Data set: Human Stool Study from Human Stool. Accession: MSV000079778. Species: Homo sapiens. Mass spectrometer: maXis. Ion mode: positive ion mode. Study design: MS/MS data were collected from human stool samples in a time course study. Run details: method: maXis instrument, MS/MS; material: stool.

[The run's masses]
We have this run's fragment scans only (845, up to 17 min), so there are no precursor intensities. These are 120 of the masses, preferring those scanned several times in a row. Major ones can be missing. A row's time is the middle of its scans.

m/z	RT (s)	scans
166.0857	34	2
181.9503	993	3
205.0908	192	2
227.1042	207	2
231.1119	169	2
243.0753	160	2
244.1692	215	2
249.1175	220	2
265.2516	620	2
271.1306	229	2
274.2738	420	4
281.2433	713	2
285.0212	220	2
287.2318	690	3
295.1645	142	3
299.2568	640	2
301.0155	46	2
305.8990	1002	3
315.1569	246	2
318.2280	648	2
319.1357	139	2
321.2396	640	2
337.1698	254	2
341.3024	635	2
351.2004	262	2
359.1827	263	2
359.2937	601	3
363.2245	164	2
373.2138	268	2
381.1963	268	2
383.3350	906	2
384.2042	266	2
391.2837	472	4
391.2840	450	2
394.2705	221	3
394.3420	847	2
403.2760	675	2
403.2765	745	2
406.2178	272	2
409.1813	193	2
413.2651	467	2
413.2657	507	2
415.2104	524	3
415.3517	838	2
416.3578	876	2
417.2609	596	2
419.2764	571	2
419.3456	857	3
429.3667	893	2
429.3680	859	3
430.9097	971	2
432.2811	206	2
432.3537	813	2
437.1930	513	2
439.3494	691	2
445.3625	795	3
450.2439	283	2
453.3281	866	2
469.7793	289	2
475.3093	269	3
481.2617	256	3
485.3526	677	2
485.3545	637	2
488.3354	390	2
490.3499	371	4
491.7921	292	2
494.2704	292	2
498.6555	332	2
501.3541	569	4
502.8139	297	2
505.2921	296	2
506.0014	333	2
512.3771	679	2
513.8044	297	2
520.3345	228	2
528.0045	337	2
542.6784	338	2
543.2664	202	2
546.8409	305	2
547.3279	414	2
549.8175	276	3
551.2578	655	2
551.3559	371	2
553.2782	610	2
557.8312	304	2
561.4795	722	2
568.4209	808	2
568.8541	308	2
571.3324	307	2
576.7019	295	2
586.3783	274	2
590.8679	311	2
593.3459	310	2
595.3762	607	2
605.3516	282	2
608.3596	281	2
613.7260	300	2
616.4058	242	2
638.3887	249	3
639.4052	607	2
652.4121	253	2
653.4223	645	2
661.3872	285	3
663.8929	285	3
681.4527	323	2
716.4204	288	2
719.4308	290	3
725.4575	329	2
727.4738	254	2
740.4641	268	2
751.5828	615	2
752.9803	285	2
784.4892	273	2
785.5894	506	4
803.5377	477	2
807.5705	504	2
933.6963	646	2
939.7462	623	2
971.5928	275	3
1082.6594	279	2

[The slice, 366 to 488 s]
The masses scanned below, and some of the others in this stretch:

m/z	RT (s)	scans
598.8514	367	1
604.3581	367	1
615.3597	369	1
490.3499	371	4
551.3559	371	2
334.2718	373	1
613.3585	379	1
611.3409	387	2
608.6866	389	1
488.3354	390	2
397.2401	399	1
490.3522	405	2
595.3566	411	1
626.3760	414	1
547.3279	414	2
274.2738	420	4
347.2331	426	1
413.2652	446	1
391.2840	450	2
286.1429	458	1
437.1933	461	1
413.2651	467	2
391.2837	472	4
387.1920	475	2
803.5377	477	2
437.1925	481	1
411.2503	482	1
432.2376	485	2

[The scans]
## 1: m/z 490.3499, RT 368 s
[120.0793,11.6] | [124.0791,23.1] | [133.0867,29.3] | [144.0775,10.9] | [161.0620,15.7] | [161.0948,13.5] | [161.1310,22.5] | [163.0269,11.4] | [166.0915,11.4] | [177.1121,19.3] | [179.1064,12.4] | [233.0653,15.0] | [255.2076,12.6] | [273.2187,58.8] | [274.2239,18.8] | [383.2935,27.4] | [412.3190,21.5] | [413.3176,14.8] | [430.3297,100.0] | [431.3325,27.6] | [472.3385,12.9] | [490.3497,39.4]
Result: C29H48NO5+; most likely C29H47NO5 as [M+H]+. No structure assigned. Likely class: Steroids and steroid derivatives. This scan alone may not settle the call.
Annotated peaks:
  120.0793: C8H10N+
  161.0948: C11H13O+
  161.1310: C12H17+
  179.1064: C11H15O2+
  255.2076: C19H27+
  273.2187: C19H29O+
  383.2935: C26H39O2+
  412.3190: C27H42NO2+
  430.3297: C27H44NO3+
  472.3385: C29H46NO4+
  490.3497: C29H48NO5+ precursor

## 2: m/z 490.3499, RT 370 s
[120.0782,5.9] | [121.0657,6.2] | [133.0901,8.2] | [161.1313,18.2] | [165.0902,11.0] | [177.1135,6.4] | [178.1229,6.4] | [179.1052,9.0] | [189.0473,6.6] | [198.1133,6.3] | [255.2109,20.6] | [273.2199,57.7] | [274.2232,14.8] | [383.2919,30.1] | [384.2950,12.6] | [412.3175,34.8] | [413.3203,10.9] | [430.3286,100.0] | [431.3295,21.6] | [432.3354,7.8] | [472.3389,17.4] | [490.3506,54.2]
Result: C29H48NO5+; most likely C29H47NO5 as [M+H]+. No structure assigned.
Annotated peaks:
  121.0657: C8H9O+
  161.1313: C12H17+
  165.0902: C10H13O2+
  178.1229: C11H16NO+
  179.1052: C11H15O2+
  198.1133: C10H16NO3+
  255.2109: C19H27+
  273.2199: C19H29O+
  383.2919: C26H39O2+
  412.3175: C27H42NO2+
  430.3286: C27H44NO3+
  472.3389: C29H46NO4+
  490.3506: C29H48NO5+ precursor
Chance of each structure for C29H47NO5 [M+H]+:
  CC(=O)OC1CC(CO)CNC12OC1CC3C4CCC5CC(O)CCC5(C)C4CCC3(C)C1C2C (in silico), p=15%
  CC(=O)OC1CCC2(C)C(CCC3C2CCC2(C)C3CC3OC4(NCC(CO)CC4O)C(C)C32)C1 (in silico), p=3%
  other, p=82%

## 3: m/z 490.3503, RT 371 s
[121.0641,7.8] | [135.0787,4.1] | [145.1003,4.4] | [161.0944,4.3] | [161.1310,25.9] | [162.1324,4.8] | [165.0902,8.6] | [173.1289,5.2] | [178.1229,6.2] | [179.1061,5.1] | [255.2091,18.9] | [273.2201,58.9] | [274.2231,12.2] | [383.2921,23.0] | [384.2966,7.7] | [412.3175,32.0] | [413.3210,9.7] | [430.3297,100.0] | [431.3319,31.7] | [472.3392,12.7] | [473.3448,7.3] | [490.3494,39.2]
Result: C29H48NO5+; most likely C29H47NO5 as [M+H]+. No structure assigned.
Annotated peaks:
  121.0641: C8H9O+
  135.0787: C9H11O+
  145.1003: C11H13+
  161.0944: C11H13O+
  161.1310: C12H17+
  165.0902: C10H13O2+
  178.1229: C11H16NO+
  179.1061: C11H15O2+
  255.2091: C19H27+
  273.2201: C19H29O+
  383.2921: C26H39O2+
  412.3175: C27H42NO2+
  430.3297: C27H44NO3+
  472.3392: C29H46NO4+
  490.3494: C29H48NO5+ precursor
Chance of each structure for C29H47NO5 [M+H]+:
  CC(=O)OC1CC(CO)CNC12OC1CC3C4CCC5CC(O)CCC5(C)C4CCC3(C)C1C2C (in silico), p=15%
  CC(=O)OC1CCC2(C)C(CCC3C2CCC2(C)C3CC3OC4(NCC(CO)CC4O)C(C)C32)C1 (in silico), p=3%
  other, p=82%

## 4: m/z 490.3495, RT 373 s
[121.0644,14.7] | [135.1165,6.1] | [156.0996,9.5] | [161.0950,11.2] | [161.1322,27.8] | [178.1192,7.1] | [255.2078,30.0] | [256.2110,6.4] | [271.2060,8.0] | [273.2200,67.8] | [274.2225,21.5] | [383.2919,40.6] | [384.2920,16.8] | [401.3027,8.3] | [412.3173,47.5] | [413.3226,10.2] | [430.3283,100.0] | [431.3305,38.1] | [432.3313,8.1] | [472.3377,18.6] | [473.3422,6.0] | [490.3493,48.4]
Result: Tentative composition C29H48NO5+. This scan alone may not settle the call.
Annotated peaks:
  121.0644: C8H9O+
  135.1165: C10H15+
  156.0996: C8H14NO2+
  161.0950: C11H13O+
  161.1322: C12H17+
  255.2078: C19H27+
  271.2060: C19H27O+
  273.2200: C19H29O+
  383.2919: C26H39O2+
  384.2920: C25H38NO2+
  401.3027: C26H41O3+
  412.3173: C27H42NO2+
  430.3283: C27H44NO3+
  472.3377: C29H46NO4+
  490.3493: C29H48NO5+ precursor

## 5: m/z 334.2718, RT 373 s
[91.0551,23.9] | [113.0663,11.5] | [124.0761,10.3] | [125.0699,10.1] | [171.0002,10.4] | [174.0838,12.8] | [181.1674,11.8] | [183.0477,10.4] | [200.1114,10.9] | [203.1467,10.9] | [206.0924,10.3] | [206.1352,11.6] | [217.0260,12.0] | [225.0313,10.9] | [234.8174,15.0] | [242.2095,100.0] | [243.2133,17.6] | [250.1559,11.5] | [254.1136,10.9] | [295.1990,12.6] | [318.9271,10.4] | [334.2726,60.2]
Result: Composition C21H36NO2+; not identified further. This scan alone may not settle the call. Much of the strong signal is not assigned to this ion.

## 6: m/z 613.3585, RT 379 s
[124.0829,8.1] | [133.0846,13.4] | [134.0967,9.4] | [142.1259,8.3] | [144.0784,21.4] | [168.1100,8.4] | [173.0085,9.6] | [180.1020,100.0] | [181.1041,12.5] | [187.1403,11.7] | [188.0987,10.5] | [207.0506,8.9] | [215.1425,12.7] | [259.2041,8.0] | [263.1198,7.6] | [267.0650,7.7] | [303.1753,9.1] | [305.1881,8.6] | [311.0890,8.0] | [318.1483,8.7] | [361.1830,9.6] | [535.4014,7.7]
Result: Tentative composition C33H49N4O7+. This scan alone may not settle the call.
Annotated peaks:
  134.0967: C9H12N+
  173.0085: C6H5O6+
  180.1020: C10H14NO2+
  215.1425: C15H19O+
  259.2041: C18H27O+
  303.1753: C22H23O+
  318.1483: C21H20NO2+

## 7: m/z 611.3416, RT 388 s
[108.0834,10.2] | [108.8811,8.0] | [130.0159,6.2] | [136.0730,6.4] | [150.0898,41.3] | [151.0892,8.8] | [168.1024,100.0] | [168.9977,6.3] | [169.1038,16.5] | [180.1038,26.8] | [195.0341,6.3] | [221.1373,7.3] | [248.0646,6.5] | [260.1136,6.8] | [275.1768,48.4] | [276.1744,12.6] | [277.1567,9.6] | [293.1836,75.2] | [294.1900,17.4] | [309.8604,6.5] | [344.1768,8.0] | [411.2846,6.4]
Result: C33H47N4O7+; most likely C33H46N4O7 as [M+H]+. No structure assigned.
Annotated peaks:
  150.0898: C9H12NO+
  168.1024: C9H14NO2+
  168.9977: C4HN4O4+
  248.0646: C11H10N3O4+
  260.1136: C11H18NO6+
  276.1744: C20H22N+
  294.1900: C13H28NO6+

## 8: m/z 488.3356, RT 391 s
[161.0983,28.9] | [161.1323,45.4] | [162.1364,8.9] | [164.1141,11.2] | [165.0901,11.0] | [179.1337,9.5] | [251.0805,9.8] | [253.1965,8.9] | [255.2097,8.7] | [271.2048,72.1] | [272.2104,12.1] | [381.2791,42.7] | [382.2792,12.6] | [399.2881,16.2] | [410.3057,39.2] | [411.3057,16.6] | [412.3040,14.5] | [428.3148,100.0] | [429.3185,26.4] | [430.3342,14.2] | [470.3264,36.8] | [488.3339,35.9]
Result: C29H46NO5+; most likely C29H45NO5 as [M+H]+. No structure assigned.
Annotated peaks:
  161.1323: C12H17+
  165.0901: C10H13O2+
  253.1965: C19H25+
  255.2097: C19H27+
  271.2048: C19H27O+
  381.2791: C26H37O2+
  399.2881: C26H39O3+
  410.3057: C27H40NO2+
  411.3057: C24H43O5+
  412.3040: C23H42NO5+
  428.3148: C27H42NO3+
  430.3342: C27H44NO3+
  470.3264: C29H44NO4+
  488.3339: C29H46NO5+ precursor

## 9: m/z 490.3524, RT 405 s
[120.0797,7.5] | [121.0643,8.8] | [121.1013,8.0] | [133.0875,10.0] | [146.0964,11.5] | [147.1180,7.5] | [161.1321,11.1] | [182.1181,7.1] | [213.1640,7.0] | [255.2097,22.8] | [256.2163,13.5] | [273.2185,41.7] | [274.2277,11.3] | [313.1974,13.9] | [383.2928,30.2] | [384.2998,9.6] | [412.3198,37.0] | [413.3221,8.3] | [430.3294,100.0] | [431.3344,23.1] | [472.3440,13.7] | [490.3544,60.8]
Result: C29H48NO5+; most likely C29H47NO5 as [M+H]+. No structure assigned.
Annotated peaks:
  120.0797: C8H10N+
  121.0643: C8H9O+
  121.1013: C9H13+
  146.0964: C10H12N+
  147.1180: C11H15+
  161.1321: C12H17+
  182.1181: C10H16NO2+
  213.1640: C16H21+
  255.2097: C19H27+
  273.2185: C19H29O+
  313.1974: C17H29O5+
  383.2928: C26H39O2+
  412.3198: C27H42NO2+
  430.3294: C27H44NO3+
  472.3440: C29H46NO4+
  490.3544: C29H48NO5+ precursor
Chance of each structure for C29H47NO5 [M+H]+:
  CC(=O)OC1CC(CO)CNC12OC1CC3C4CCC5CC(O)CCC5(C)C4CCC3(C)C1C2C (in silico), p=15%
  CC(=O)OC1CCC2(C)C(CCC3C2CCC2(C)C3CC3OC4(NCC(CO)CC4O)C(C)C32)C1 (in silico), p=3%
  other, p=82%

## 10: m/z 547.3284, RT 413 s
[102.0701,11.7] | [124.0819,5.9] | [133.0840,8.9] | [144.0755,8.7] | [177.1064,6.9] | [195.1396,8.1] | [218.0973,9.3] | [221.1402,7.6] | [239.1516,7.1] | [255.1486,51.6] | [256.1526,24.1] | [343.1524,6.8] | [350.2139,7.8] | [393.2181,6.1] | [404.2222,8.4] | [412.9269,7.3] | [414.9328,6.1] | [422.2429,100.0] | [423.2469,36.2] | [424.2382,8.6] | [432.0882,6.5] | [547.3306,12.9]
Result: C32H43N4O4+; most likely C32H42N4O4 as [M+H]+. No structure assigned. This scan alone may not settle the call.
Annotated peaks:
  144.0755: C5H10N3O2+
  195.1396: C12H19O2+
  218.0973: C16H12N+
  255.1486: C16H19N2O+
  343.1524: C21H19N4O+
  350.2139: C23H28NO2+
  404.2222: C26H30NO3+
  547.3306: C32H43N4O4+ precursor

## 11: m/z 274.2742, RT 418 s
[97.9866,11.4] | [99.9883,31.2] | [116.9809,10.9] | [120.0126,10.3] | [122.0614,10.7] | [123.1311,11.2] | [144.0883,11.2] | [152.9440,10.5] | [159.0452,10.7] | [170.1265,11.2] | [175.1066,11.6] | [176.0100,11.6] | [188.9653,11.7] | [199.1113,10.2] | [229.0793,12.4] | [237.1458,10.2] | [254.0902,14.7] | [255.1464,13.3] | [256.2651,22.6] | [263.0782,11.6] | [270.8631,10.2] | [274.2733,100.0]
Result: Tentative composition C16H36NO2+. This scan alone may not settle the call. Much of the strong signal is not assigned to this ion.

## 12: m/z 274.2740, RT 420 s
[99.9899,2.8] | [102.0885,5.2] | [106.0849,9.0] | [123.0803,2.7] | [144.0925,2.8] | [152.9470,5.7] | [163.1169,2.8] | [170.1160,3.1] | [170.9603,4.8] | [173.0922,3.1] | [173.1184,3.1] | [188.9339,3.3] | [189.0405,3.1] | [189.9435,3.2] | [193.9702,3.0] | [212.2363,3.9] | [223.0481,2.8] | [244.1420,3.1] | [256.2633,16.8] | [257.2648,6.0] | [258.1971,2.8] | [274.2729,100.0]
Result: Tentative composition C16H36NO2+.

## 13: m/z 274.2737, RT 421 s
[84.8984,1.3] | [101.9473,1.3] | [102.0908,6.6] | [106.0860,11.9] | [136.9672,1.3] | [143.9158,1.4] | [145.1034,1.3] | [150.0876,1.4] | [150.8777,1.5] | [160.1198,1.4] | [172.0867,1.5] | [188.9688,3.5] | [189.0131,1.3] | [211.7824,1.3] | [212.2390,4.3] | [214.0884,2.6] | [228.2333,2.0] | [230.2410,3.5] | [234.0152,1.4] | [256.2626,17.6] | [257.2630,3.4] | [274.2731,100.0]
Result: Tentative composition C16H36NO2+.
Annotated peaks:
  102.0908: C5H12NO+
  106.0860: C4H12NO2+
  212.2390: C14H30N+
  228.2333: C14H30NO+
  256.2626: C16H34NO+
  274.2731: C16H36NO2+ precursor
Chance of each structure:
  Palmitic acid, CCCCCCCCCCCCCCCC(=O)O as [M+NH4]+, p=28%
  Lauryldiethanolamine, CCCCCCCCCCCCN(CCO)CCO as [M+H]+, p=6%
  other, p=66%

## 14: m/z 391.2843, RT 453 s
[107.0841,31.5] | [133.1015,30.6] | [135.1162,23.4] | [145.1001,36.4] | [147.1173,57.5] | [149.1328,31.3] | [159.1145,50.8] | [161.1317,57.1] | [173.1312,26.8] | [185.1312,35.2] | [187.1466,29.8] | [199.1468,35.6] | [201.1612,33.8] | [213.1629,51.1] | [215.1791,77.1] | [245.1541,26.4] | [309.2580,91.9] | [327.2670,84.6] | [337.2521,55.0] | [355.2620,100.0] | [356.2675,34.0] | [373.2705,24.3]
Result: [M+H]+, C24H38O4, CC(CCC(=O)O)C1CCC2C3CCC4CC(O)CCC4(C)C3CC(=O)C12C, 12-Ketolithocholic acid [level 2] Stereochemistry is not determined.
Annotated peaks:
  107.0841: C8H11+
  133.1015: C10H13+
  135.1162: C10H15+
  145.1001: C11H13+
  147.1173: C11H15+
  149.1328: C11H17+
  159.1145: C12H15+
  161.1317: C12H17+
  173.1312: C13H17+
  185.1312: C14H17+
  187.1466: C14H19+
  199.1468: C15H19+
  201.1612: C15H21+
  213.1629: C16H21+
  215.1791: C16H23+
  245.1541: C16H21O2+
  309.2580: C23H33+
  327.2670: C23H35O+
  337.2521: C24H33O+
  355.2620: C24H35O2+
  373.2705: C24H37O3+

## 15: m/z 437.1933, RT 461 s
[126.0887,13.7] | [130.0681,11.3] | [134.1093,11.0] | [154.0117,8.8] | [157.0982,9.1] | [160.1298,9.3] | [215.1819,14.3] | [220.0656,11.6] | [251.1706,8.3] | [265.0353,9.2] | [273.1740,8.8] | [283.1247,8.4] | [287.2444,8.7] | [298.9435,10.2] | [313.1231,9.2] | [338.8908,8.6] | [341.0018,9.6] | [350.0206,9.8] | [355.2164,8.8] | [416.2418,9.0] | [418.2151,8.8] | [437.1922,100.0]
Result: Tentative composition C24H30NaO6+. This scan alone may not settle the call.

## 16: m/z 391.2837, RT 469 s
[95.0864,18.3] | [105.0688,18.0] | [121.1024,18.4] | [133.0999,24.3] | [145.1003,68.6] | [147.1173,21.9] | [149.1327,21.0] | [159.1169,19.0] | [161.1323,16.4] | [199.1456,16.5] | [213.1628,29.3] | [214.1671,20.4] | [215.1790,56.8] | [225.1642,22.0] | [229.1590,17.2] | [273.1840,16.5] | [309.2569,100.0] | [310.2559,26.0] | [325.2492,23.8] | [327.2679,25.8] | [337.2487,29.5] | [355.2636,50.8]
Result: Formula C24H38O4, ion [M+H]+. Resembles 12-Ketolithocholic acid (CC(CCC(=O)O)C1CCC2C3CCC4CC(O)CCC4(C)C3CC(=O)C12C) but not peak for peak; possibly an isomer.
Annotated peaks:
  95.0864: C7H11+
  105.0688: C8H9+
  121.1024: C9H13+
  133.0999: C10H13+
  145.1003: C11H13+
  147.1173: C11H15+
  149.1327: C11H17+
  159.1169: C12H15+
  161.1323: C12H17+
  199.1456: C15H19+
  213.1628: C16H21+
  215.1790: C16H23+
  229.1590: C16H21O+
  309.2569: C23H33+
  327.2679: C23H35O+
  337.2487: C24H33O+
  355.2636: C24H35O2+

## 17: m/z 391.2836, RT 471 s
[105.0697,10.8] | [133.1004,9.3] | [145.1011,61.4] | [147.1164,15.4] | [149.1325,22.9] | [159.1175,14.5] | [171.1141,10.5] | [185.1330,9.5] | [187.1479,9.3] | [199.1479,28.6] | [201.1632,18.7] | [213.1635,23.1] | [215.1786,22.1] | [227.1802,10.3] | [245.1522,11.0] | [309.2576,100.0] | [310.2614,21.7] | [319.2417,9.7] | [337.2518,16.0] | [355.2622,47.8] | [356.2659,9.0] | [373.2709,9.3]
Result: Neutral formula C24H38O4 ([M+H]+); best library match 12-Ketolithocholic acid, SMILES CC(CCC(=O)O)C1CCC2C3CCC4CC(O)CCC4(C)C3CC(=O)C12C. A positional isomer or stereoisomer could give the same spectrum.
Annotated peaks:
  105.0697: C8H9+
  133.1004: C10H13+
  145.1011: C11H13+
  147.1164: C11H15+
  149.1325: C11H17+
  159.1175: C12H15+
  185.1330: C14H17+
  187.1479: C14H19+
  199.1479: C15H19+
  201.1632: C15H21+
  213.1635: C16H21+
  215.1786: C16H23+
  227.1802: C17H23+
  245.1522: C16H21O2+
  309.2576: C23H33+
  319.2417: C24H31+
  337.2518: C24H33O+
  355.2622: C24H35O2+
  373.2709: C24H37O3+

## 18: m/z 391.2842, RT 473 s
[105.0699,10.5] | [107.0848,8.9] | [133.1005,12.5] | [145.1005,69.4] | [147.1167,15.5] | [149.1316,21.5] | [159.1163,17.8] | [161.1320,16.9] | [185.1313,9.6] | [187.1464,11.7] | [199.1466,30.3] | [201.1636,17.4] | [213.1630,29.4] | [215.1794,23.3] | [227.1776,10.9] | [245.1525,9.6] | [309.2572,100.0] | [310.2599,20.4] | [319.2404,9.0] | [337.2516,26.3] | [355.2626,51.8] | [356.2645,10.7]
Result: Neutral formula C24H38O4 ([M+H]+); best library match 12-Ketolithocholic acid, SMILES CC(CCC(=O)O)C1CCC2C3CCC4CC(O)CCC4(C)C3CC(=O)C12C.
Annotated peaks:
  105.0699: C8H9+
  107.0848: C8H11+
  133.1005: C10H13+
  145.1005: C11H13+
  147.1167: C11H15+
  149.1316: C11H17+
  159.1163: C12H15+
  161.1320: C12H17+
  185.1313: C14H17+
  187.1464: C14H19+
  199.1466: C15H19+
  201.1636: C15H21+
  213.1630: C16H21+
  215.1794: C16H23+
  227.1776: C17H23+
  245.1525: C16H21O2+
  309.2572: C23H33+
  319.2404: C24H31+
  337.2516: C24H33O+
  355.2626: C24H35O2+

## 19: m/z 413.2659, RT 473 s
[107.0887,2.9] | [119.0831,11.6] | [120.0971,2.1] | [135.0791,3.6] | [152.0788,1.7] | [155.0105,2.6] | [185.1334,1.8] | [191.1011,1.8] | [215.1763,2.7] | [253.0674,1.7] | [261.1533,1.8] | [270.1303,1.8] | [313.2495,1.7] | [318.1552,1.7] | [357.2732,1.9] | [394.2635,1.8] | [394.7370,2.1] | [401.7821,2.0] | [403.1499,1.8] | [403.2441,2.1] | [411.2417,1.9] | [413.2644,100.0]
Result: Comes out with scan 17, and together they fit one molecule, C24H38O4, as [M+H]+ there and [M+Na]+ here. That would make the ion C24H38NaO4+.

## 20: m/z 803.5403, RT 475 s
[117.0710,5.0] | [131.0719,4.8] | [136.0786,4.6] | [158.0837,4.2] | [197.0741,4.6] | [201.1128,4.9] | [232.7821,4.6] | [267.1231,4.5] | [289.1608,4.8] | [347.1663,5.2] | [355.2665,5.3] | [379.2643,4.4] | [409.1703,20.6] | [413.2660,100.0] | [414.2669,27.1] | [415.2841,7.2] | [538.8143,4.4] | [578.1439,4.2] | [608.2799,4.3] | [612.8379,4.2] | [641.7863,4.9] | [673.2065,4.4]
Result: Tentative composition C48H76NaO8+.
Annotated peaks:
  117.0710: C9H9+
  201.1128: C10H17O4+
  267.1231: C14H19O5+

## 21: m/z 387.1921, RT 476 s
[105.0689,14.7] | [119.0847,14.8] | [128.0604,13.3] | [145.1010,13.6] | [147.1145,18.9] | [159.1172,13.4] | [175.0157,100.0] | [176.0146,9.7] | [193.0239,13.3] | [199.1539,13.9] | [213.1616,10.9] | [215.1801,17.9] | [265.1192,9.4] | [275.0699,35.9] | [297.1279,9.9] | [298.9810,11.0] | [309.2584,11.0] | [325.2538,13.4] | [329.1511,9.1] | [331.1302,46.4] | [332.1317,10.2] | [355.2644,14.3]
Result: Tentative composition C21H27N2O5+. This scan alone may not settle the call.
Annotated peaks:
  105.0689: C8H9+
  119.0847: C9H11+
  145.1010: C11H13+
  147.1145: C11H15+
  159.1172: C12H15+
  193.0239: C8H5N2O4+
  213.1616: C16H21+
  215.1801: C16H23+
  329.1511: C18H21N2O4+
  331.1302: C17H19N2O5+

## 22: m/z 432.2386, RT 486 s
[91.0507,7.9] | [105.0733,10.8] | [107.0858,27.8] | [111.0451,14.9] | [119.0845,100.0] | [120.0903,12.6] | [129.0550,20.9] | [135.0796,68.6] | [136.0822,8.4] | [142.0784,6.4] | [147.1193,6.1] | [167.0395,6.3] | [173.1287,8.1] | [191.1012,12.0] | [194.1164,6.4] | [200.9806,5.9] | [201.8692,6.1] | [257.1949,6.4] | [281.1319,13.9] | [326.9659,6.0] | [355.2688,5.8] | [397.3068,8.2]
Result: Composition C24H34NO6+; not identified further.
Annotated peaks:
  107.0858: C8H11+
  111.0451: C6H7O2+
  119.0845: C9H11+
  129.0550: C6H9O3+
  135.0796: C9H11O+
  194.1164: C11H16NO2+

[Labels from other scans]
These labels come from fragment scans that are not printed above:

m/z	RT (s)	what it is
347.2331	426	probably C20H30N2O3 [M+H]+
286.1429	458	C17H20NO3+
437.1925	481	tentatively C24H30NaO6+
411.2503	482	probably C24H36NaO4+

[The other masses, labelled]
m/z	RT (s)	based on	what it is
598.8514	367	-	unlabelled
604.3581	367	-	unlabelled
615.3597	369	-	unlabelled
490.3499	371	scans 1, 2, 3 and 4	probably C29H47NO5 [M+H]+
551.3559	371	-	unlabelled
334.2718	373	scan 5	probably C21H36NO2+ (the spectrum may be mixed)
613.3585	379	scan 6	tentatively C33H49N4O7+
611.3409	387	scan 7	probably C33H46N4O7 [M+H]+
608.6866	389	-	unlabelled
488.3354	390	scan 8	probably C29H45NO5 [M+H]+
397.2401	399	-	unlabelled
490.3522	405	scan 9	probably C29H47NO5 [M+H]+
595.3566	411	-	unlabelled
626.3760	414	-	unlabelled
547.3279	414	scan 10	probably C32H42N4O4 [M+H]+
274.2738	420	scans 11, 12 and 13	tentatively C16H36NO2+ (the spectrum may be mixed)
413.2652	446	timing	probably [M+Na]+ of the molecule that gives 391.2840 (putatively 12-Ketolithocholic acid)
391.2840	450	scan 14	putatively 12-Ketolithocholic acid, C24H38O4 [M+H]+
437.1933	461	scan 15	tentatively C24H30NaO6+
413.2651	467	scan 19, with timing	probably [M+Na]+ of the molecule that gives 391.2837 (putatively 12-Ketolithocholic acid)
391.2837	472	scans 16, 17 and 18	putatively 12-Ketolithocholic acid, C24H38O4 [M+H]+
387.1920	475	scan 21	tentatively C21H27N2O5+
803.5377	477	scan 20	tentatively C48H76NaO8+
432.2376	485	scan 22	C24H34NO6+

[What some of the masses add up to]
- At 450 s, 2 masses probably come from one molecule, putatively 12-Ketolithocholic acid (C24H38O4): 391.2840 [M+H]+ and 413.2652 [M+Na]+.
- At 472 s, 2 masses probably come from one molecule, putatively 12-Ketolithocholic acid (C24H38O4): 391.2837 [M+H]+ and 413.2651 [M+Na]+.